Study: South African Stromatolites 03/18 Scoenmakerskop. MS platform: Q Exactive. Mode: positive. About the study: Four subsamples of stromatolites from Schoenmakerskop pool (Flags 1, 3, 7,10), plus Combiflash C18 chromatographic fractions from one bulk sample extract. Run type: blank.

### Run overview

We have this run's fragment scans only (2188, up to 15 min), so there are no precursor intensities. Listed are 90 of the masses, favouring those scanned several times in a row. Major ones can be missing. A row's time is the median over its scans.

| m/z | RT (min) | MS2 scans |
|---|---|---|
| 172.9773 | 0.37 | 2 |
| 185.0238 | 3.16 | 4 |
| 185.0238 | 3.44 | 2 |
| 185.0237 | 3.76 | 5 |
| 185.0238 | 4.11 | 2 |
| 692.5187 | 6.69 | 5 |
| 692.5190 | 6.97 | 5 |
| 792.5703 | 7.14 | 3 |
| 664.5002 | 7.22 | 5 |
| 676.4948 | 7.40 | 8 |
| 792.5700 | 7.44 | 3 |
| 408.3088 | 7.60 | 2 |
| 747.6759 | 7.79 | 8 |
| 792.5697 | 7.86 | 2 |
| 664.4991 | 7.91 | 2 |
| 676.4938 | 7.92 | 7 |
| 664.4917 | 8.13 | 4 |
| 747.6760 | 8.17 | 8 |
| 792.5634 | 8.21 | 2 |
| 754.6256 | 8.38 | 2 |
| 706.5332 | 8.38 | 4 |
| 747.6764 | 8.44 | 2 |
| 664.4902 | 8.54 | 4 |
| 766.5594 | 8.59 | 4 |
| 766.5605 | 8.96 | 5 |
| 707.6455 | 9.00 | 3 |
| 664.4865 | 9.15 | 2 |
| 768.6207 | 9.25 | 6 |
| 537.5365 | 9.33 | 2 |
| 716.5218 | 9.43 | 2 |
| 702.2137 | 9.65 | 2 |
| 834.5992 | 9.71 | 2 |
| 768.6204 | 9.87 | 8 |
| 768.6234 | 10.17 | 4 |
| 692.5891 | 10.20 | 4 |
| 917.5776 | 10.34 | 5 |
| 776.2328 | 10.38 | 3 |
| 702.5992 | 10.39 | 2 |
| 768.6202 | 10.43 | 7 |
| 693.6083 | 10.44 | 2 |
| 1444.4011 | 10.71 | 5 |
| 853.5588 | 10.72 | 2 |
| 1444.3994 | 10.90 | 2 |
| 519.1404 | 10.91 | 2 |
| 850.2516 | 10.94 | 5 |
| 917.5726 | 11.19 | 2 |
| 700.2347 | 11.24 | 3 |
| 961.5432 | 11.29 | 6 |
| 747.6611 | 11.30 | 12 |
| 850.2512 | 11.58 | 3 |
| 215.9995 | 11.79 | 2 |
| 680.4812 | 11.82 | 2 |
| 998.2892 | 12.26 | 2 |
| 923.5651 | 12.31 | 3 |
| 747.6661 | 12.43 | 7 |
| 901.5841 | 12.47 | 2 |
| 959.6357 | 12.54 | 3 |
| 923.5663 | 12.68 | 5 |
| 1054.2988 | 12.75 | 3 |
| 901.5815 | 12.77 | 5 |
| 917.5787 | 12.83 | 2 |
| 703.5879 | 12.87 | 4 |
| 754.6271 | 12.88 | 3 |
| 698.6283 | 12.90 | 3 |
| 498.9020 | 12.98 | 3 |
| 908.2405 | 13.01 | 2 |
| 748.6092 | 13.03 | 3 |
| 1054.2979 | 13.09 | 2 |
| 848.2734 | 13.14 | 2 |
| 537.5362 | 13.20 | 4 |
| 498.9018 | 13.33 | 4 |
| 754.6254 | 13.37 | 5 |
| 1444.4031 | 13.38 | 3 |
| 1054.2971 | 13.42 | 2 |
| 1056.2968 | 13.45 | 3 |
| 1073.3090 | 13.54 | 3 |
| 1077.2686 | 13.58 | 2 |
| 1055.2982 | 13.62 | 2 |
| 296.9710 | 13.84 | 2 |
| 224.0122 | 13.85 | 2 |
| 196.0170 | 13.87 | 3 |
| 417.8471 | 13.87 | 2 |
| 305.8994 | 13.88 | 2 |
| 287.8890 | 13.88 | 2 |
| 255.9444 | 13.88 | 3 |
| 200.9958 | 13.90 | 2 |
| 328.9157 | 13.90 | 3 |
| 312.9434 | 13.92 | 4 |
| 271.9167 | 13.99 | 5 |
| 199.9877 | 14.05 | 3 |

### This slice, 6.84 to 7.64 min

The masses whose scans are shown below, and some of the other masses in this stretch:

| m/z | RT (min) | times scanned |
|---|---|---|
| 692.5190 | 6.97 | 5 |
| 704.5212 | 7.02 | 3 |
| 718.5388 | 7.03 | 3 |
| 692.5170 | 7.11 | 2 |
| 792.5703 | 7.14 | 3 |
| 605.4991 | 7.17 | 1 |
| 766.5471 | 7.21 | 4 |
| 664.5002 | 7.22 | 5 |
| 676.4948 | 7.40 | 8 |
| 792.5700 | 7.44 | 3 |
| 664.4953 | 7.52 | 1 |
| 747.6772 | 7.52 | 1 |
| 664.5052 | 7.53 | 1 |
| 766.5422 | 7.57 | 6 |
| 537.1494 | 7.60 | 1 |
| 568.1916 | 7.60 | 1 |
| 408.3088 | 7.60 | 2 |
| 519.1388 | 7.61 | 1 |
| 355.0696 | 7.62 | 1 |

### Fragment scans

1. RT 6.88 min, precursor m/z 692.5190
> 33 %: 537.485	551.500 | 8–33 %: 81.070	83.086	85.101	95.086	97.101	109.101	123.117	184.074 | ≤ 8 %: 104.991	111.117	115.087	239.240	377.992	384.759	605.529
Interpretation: Composition C37H75NO8P+; not identified further. Class: Glycerophospholipids.
Annotated peaks: 81.070 = C6H9+; 83.086 = C6H11+; 85.101 = C6H13+; 95.086 = C7H11+; 97.101 = C7H13+; 109.101 = C8H13+; 111.117 = C8H15+; 123.117 = C9H15+; 184.074 = C5H15NO4P+; 537.485 = C34H65O4+ loss of C3H10NO4P; 551.500 = C35H67O4+ loss of C2H8NO4P

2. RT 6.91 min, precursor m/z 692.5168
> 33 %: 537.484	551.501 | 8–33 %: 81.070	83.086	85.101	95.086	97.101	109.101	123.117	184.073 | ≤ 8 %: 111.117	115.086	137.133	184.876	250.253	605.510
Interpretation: Composition C37H75NO8P+; not identified further. Class: Glycerophospholipids.
Annotated peaks: 81.070 = C6H9+; 83.086 = C6H11+; 85.101 = C6H13+; 95.086 = C7H11+; 97.101 = C7H13+; 109.101 = C8H13+; 111.117 = C8H15+; 123.117 = C9H15+; 137.133 = C10H17+; 184.073 = C5H15NO4P+; 250.253 = C17H32N+; 551.501 = C35H67O4+ loss of C2H8NO4P

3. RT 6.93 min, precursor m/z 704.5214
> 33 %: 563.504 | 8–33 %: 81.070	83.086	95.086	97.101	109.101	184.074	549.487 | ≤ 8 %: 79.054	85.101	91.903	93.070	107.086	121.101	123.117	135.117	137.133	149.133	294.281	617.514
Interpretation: Composition C38H75NO8P+; not identified further. Class: Glycerophospholipids.
Annotated peaks: 81.070 = C6H9+; 83.086 = C6H11+; 95.086 = C7H11+; 97.101 = C7H13+; 109.101 = C8H13+; 121.101 = C9H13+; 123.117 = C9H15+; 135.117 = C10H15+; 184.074 = C5H15NO4P+; 549.487 = C35H65O4+ loss of C3H10NO4P; 563.504 = C36H67O4+ loss of C2H8NO4P

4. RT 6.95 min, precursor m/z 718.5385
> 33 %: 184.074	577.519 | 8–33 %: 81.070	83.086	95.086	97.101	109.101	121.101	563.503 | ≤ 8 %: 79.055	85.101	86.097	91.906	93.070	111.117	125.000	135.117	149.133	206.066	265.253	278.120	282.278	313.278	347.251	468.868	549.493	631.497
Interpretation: Composition C39H77NO8P+; not identified further. Class: Glycerophospholipids.
Annotated peaks: 81.070 = C6H9+; 83.086 = C6H11+; 85.101 = C6H13+; 86.097 = C5H12N+; 95.086 = C7H11+; 97.101 = C7H13+; 109.101 = C8H13+; 111.117 = C8H15+; 121.101 = C9H13+; 135.117 = C10H15+; 149.133 = C11H17+; 184.074 = C5H15NO4P+; 265.253 = C18H33O+; 282.278 = C18H36NO+; 563.503 = C36H67O4+ loss of C3H10NO4P; 577.519 = C37H69O4+ loss of C2H8NO4P

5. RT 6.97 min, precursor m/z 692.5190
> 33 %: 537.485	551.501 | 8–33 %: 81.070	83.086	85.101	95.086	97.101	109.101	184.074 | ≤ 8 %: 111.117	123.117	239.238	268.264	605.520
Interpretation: Composition C37H75NO8P+; not identified further. Class: Glycerophospholipids.
Annotated peaks: 81.070 = C6H9+; 83.086 = C6H11+; 85.101 = C6H13+; 95.086 = C7H11+; 97.101 = C7H13+; 109.101 = C8H13+; 111.117 = C8H15+; 123.117 = C9H15+; 184.074 = C5H15NO4P+; 239.238 = C16H31O+; 537.485 = C34H65O4+ loss of C3H10NO4P; 551.501 = C35H67O4+ loss of C2H8NO4P

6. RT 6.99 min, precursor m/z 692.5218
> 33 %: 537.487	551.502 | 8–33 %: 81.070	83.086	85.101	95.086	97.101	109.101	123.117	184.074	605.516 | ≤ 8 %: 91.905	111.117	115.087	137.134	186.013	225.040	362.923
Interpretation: Composition C37H75NO8P+; not identified further. Class: Glycerophospholipids.
Annotated peaks: 81.070 = C6H9+; 83.086 = C6H11+; 85.101 = C6H13+; 95.086 = C7H11+; 97.101 = C7H13+; 109.101 = C8H13+; 111.117 = C8H15+; 123.117 = C9H15+; 137.134 = C10H17+; 184.074 = C5H15NO4P+; 537.487 = C34H65O4+ loss of C3H10NO4P; 551.502 = C35H67O4+ loss of C2H8NO4P

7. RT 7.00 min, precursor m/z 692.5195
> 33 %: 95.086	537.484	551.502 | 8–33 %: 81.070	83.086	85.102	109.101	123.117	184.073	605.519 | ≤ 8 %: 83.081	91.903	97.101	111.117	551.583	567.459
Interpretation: Composition C37H75NO8P+; not identified further. Class: Glycerophospholipids.
Annotated peaks: 81.070 = C6H9+; 83.086 = C6H11+; 85.102 = C6H13+; 95.086 = C7H11+; 97.101 = C7H13+; 109.101 = C8H13+; 111.117 = C8H15+; 123.117 = C9H15+; 184.073 = C5H15NO4P+; 551.502 = C35H67O4+ loss of C2H8NO4P

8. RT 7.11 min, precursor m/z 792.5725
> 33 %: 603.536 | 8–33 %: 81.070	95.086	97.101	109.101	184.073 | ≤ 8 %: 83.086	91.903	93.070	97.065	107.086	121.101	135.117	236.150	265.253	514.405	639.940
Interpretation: [M+NH4]+ of PG 36:2, C42H79O10P (rule-based lipid annotation). Sum composition; the individual chains are not resolved.
Annotated peaks: 81.070 = C6H9+; 83.086 = C6H11+; 93.070 = C7H9+; 95.086 = C7H11+; 97.101 = C7H13+; 109.101 = C8H13+; 121.101 = C9H13+; 236.150 = C10H22NO5+; 265.253 = C18H33O+; 603.536 = C39H71O4+

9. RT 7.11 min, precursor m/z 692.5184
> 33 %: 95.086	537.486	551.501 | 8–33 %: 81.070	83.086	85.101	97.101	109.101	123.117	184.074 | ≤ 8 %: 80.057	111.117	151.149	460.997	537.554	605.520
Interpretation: Composition C37H75NO8P+; not identified further. Class: Glycerophospholipids.
Annotated peaks: 81.070 = C6H9+; 83.086 = C6H11+; 85.101 = C6H13+; 95.086 = C7H11+; 97.101 = C7H13+; 109.101 = C8H13+; 111.117 = C8H15+; 123.117 = C9H15+; 184.074 = C5H15NO4P+; 537.486 = C34H65O4+ loss of C3H10NO4P; 551.501 = C35H67O4+ loss of C2H8NO4P

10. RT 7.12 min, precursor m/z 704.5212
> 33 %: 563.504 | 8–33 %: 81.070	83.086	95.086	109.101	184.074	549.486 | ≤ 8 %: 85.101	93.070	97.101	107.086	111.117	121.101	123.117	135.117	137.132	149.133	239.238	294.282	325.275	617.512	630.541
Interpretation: Composition C38H75NO8P+; not identified further. Class: Glycerophospholipids.
Annotated peaks: 81.070 = C6H9+; 83.086 = C6H11+; 85.101 = C6H13+; 95.086 = C7H11+; 97.101 = C7H13+; 109.101 = C8H13+; 121.101 = C9H13+; 123.117 = C9H15+; 135.117 = C10H15+; 184.074 = C5H15NO4P+; 549.486 = C35H65O4+ loss of C3H10NO4P; 563.504 = C36H67O4+ loss of C2H8NO4P

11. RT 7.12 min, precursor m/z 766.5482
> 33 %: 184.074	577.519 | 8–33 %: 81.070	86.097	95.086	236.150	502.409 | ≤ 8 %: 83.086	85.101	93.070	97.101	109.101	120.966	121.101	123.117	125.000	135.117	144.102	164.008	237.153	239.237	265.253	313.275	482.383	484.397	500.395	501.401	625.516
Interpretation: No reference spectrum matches. No formula scored well. Low-mass fragments fit 109.101 C8H13+, 95.086 C7H11+, 86.097 C5H12N+, 83.086 C6H11+, 81.070 C6H9+.

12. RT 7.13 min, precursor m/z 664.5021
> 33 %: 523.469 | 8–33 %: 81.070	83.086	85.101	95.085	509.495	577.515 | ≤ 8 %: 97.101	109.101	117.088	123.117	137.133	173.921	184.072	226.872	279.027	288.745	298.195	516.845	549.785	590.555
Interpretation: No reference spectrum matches. Tentative formulas, best first: C35H70NO10+ 0.24. Low-mass fragments fit 137.133 C10H17+, 123.117 C9H15+, 109.101 C8H13+, 97.101 C7H13+, 95.085 C7H11+, 85.101 C6H13+, 83.086 C6H11+, 81.070 C6H9+.

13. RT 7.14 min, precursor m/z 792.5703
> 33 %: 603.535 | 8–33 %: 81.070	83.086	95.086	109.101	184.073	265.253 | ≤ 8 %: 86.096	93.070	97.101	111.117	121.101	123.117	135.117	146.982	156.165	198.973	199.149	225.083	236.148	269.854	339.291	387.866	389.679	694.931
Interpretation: C42H83NO10P+; most likely C42H79O10P as [M+NH4]+. No structure assigned. Class: Glycerophospholipids.
Annotated peaks: 81.070 = C6H9+; 83.086 = C6H11+; 95.086 = C7H11+; 97.101 = C7H13+; 109.101 = C8H13+; 121.101 = C9H13+; 123.117 = C9H15+; 135.117 = C10H15+; 184.073 = C5H15NO4P+; 236.148 = C10H22NO5+; 265.253 = C18H33O+; 339.291 = C21H39O3+; 603.535 = C39H71O4+

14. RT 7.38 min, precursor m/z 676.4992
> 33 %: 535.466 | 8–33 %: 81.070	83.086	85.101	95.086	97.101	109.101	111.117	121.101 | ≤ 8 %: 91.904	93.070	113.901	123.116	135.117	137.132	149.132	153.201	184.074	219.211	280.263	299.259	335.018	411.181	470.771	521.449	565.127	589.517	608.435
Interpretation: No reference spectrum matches. No formula scored well. Low-mass fragments fit 135.117 C10H15+, 123.116 C9H15+, 121.101 C9H13+, 111.117 C8H15+, 109.101 C8H13+, 97.101 C7H13+, 95.086 C7H11+, 85.101 C6H13+, 83.086 C6H11+, 81.070 C6H9+.

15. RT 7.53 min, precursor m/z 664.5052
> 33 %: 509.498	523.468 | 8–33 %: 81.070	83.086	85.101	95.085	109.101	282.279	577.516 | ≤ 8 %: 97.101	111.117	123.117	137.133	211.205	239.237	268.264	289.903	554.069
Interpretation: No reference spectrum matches. Tentative formulas, best first: C39H71NO5P+ 0.15. Low-mass fragments fit 137.133 C10H17+, 123.117 C9H15+, 111.117 C8H15+, 109.101 C8H13+, 97.101 C7H13+, 95.085 C7H11+, 85.101 C6H13+, 83.086 C6H11+, 81.070 C6H9+.

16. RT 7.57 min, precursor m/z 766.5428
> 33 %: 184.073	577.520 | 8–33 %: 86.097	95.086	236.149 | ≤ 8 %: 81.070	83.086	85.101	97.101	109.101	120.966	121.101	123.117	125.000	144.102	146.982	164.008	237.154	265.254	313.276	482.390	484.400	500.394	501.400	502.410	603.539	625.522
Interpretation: Tentative composition C43H77NO8P+.
Annotated peaks: 81.070 = C6H9+; 83.086 = C6H11+; 86.097 = C5H12N+; 95.086 = C7H11+; 97.101 = C7H13+; 109.101 = C8H13+; 125.000 = C2H6O4P+; 144.102 = C7H14NO2+; 184.073 = C5H15NO4P+; 236.149 = C10H22NO5+; 484.400 = C28H54NO5+; 577.520 = C37H69O4+ loss of C6H8NO4P

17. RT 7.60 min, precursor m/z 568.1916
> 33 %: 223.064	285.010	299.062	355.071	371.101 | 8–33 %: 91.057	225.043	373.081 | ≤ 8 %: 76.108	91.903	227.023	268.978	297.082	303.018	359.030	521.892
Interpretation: Reads as siloxane background ion.

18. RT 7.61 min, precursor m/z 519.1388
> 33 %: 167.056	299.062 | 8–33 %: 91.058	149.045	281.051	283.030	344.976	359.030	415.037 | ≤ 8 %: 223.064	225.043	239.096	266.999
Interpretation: Reads as siloxane background ion.

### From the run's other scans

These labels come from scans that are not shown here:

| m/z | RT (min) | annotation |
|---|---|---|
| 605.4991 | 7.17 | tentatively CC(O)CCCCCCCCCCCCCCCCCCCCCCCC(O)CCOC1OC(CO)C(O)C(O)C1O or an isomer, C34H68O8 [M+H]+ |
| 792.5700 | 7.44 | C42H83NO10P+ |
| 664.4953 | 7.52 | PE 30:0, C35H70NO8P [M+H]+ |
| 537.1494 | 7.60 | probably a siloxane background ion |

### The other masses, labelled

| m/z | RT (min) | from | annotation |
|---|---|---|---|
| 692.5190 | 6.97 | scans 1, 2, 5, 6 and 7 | C37H75NO8P+ |
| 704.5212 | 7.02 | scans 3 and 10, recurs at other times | C38H75NO8P+ (perhaps background, or a peak's tail) |
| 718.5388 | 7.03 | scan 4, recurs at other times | C39H77NO8P+ (perhaps background, or a peak's tail) |
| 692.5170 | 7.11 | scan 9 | C37H75NO8P+ |
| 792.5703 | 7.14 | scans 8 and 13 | PG 36:2 or its isomer BMP, C42H79O10P [M+NH4]+ |
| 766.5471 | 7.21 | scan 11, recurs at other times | unlabelled (perhaps background, or a peak's tail) |
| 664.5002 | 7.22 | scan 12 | unlabelled |
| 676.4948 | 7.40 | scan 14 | unlabelled |
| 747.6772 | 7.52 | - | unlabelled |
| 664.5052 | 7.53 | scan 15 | unlabelled |
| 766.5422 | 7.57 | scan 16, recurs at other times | tentatively C43H77NO8P+ (perhaps background, or a peak's tail) |
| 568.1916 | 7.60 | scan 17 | probably a siloxane background ion |
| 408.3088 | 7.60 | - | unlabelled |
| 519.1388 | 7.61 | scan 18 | probably a siloxane background ion |
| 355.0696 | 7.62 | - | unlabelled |